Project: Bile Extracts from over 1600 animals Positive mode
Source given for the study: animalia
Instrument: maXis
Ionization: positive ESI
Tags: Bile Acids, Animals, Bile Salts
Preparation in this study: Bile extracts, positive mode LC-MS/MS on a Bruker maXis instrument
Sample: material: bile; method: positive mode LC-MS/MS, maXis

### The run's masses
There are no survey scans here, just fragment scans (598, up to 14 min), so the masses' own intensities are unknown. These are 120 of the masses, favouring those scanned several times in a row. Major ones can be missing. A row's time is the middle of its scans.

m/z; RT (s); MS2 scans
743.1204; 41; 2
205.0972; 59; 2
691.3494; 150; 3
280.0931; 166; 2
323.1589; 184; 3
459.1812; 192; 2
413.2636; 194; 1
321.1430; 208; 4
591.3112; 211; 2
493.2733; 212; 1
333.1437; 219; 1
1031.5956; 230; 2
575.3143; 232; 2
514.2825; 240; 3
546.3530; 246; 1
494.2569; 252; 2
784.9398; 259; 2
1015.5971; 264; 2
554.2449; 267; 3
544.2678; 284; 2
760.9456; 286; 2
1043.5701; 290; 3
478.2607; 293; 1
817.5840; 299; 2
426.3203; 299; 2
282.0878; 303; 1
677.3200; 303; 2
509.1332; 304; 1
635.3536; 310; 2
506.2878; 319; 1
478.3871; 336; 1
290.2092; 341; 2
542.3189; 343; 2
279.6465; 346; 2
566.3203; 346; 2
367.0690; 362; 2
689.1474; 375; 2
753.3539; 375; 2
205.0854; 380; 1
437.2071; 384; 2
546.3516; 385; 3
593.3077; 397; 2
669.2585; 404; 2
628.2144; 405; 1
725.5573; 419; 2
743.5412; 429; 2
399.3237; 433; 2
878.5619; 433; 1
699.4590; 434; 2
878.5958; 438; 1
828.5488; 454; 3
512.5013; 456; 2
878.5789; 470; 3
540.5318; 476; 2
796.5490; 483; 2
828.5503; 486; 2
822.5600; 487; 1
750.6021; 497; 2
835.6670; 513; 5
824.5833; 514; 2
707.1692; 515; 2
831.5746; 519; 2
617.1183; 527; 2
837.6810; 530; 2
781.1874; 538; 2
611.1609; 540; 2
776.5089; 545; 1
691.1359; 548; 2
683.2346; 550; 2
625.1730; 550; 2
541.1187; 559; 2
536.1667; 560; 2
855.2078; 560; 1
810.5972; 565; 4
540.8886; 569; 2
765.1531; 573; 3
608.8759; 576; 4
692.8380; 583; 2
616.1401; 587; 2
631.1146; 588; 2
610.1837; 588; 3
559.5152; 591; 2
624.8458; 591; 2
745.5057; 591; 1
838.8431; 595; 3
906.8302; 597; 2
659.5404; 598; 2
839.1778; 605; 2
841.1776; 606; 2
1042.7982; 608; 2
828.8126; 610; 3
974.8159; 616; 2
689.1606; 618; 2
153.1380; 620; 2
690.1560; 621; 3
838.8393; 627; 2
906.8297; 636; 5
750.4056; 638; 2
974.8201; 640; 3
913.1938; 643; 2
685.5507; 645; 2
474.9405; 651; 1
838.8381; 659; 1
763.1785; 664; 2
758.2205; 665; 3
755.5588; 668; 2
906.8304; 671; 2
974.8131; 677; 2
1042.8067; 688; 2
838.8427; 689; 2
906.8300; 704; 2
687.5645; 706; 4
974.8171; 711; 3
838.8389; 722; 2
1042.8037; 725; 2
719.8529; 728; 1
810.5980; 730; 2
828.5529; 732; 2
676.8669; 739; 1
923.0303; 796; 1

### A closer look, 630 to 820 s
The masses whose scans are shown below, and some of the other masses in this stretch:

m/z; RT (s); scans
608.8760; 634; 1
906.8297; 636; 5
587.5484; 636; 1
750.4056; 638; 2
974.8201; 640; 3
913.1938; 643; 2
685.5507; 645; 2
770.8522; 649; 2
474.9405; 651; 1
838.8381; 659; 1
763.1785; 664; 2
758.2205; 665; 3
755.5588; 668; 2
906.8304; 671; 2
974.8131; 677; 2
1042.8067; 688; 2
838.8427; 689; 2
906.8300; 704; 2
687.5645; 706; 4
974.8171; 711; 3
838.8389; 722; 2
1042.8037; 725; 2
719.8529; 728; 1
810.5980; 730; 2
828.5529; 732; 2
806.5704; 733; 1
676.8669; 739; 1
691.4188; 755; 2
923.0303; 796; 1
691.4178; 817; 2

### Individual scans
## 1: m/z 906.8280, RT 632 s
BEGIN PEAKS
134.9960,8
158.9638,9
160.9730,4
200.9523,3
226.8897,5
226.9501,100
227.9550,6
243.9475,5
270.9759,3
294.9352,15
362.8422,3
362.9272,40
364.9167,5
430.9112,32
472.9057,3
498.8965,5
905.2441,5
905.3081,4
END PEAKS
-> Likely salt cluster ion. Confidence 0.90.

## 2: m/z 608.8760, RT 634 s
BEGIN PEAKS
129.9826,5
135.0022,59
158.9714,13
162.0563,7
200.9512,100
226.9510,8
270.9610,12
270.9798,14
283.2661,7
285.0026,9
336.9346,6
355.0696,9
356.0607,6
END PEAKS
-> Likely inorganic or metal-containing ion. Confidence 0.80.

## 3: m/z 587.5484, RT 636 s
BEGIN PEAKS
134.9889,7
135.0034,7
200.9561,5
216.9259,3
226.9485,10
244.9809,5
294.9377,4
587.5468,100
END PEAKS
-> Likely inorganic or metal-containing ion. Confidence 0.80.

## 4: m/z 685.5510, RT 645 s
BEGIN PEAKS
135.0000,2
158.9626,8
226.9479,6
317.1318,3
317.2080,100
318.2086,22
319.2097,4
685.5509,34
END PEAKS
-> Probably CE 18:3;O, C45H74O3, as [M+Na]+. A better scan would help confirm this. Confidence 0.74.

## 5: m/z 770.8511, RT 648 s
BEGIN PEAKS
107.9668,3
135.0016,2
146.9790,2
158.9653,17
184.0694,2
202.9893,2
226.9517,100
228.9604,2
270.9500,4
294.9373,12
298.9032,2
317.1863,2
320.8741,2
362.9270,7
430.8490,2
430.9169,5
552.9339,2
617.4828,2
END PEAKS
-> Likely salt cluster ion. Confidence 0.90.

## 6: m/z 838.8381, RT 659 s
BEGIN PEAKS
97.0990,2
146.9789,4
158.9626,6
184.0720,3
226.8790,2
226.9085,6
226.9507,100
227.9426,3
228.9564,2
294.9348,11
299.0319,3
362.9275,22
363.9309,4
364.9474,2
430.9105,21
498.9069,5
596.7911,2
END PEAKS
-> Likely salt cluster ion. Confidence 0.89.

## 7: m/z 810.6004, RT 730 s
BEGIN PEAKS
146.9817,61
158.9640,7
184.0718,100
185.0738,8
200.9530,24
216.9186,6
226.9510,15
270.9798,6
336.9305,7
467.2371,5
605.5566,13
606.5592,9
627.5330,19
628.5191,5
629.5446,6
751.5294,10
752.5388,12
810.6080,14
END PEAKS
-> Ion C46H85NO8P+, likely [M+H]+ of C46H84NO8P; structure open. Confidence 0.73. Class: Glycerophospholipids. A better scan would help confirm this.
Peaks: 810.6080 = C46H85NO8P+ (precursor) | 751.5294 = C43H76O8P+ (loss of C3H9N) | 627.5330 = C41H71O4+ | 605.5566 = C36H78O4P+ | 184.0718 = C5H15NO4P+

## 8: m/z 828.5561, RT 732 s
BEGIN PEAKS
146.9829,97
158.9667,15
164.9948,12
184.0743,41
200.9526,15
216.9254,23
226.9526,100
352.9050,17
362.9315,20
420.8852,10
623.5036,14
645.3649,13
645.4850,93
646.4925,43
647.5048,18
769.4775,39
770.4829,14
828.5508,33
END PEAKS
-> Tentative composition C46H80NNaO8P+. A better scan would help confirm this. Confidence 0.71.
Peaks: 828.5508 = C46H80NNaO8P+ (precursor) | 769.4775 = C43H71NaO8P+ (loss of C3H9N)

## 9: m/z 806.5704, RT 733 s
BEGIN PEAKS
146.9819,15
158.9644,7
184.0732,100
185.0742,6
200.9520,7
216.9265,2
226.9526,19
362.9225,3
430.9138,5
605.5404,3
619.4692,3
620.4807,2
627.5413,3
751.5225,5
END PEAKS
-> Probably PC 38:6, C46H80NO8P, as [M+H]+. Confidence 0.76.
Peaks: 751.5225 = C43H76O8P+ (loss of C3H5N) | 184.0732 = C5H15NO4P+

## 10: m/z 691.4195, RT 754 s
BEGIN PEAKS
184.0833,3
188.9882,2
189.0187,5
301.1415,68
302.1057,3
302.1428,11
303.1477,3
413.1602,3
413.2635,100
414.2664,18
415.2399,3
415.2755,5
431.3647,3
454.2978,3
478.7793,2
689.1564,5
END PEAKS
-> Ion C40H60NaO8+, likely [M+Na]+ of C40H60O8; structure open. Confidence 0.80.

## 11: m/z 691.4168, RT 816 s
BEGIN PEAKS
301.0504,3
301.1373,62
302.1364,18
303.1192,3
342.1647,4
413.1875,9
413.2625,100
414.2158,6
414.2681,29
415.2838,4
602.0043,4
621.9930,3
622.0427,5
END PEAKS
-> Ion C40H60NaO8+, likely [M+Na]+ of C40H60O8; structure open. Confidence 0.79.
Peaks: 413.2625 = C24H38NaO4+ | 301.1373 = C16H22NaO4+
Chance of each structure for C40H60O8 [M+Na]+: CCC(C)C(=O)c1c(O)c(CC=C(C)C)c(O)c(C(CCCCC(C)C)c2c(O)c(CC=C(C)C)c(O)c(C(O)C(C)CC)c2O)c1O (in silico), p=0.17 | none of these, p=0.83

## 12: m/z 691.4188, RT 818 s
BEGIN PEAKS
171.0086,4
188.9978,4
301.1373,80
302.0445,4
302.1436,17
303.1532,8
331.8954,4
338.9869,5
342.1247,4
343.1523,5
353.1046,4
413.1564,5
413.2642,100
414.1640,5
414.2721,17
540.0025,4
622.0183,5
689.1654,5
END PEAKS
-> Ion C40H60NaO8+, likely [M+Na]+ of C40H60O8; structure open. Confidence 0.71.
Peaks: 353.1046 = C20H17O6+ | 303.1532 = C16H24NaO4+ | 301.1373 = C16H22NaO4+
Chance of each structure for C40H60O8 [M+Na]+: CCC(C)C(=O)c1c(O)c(CC=C(C)C)c(O)c(C(CCCCC(C)C)c2c(O)c(CC=C(C)C)c(O)c(C(O)C(C)CC)c2O)c1O (in silico), p=0.12 | none of these, p=0.88

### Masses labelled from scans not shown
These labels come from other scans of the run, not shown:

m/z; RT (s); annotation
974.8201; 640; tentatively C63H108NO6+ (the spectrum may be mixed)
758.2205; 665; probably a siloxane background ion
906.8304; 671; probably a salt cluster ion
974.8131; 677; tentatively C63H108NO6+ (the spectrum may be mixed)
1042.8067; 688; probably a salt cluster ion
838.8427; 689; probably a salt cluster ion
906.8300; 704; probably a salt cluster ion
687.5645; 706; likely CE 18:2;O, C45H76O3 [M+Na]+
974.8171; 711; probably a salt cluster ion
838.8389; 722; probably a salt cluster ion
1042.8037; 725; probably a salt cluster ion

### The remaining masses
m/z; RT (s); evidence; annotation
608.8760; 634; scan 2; probably an inorganic or metal-containing ion
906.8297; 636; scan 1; probably a salt cluster ion
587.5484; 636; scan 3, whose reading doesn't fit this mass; unlabelled
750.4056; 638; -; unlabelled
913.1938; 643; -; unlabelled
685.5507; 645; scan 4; likely CE 18:3;O, C45H74O3 [M+Na]+
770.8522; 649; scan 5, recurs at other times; probably a salt cluster ion (perhaps background, or a peak's tail)
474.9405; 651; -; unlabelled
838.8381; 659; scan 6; probably a salt cluster ion
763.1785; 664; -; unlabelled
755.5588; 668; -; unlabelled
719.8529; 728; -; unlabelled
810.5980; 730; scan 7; probably C46H84NO8P [M+H]+
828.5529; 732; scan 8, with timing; probably [M+Na]+ of the molecule that gives 806.5704 (likely PC 38:6)
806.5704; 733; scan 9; likely PC 38:6, C46H80NO8P [M+H]+
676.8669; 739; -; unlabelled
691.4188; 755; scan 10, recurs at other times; probably C40H60O8 [M+Na]+ (perhaps background, or a peak's tail)
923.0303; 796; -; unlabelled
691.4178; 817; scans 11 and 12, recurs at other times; probably C40H60O8 [M+Na]+ (perhaps background, or a peak's tail)

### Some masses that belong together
- At 733 s, 2 masses probably come from one molecule, likely PC 38:6 (C46H80NO8P): 806.5704 [M+H]+ and 828.5529 [M+Na]+.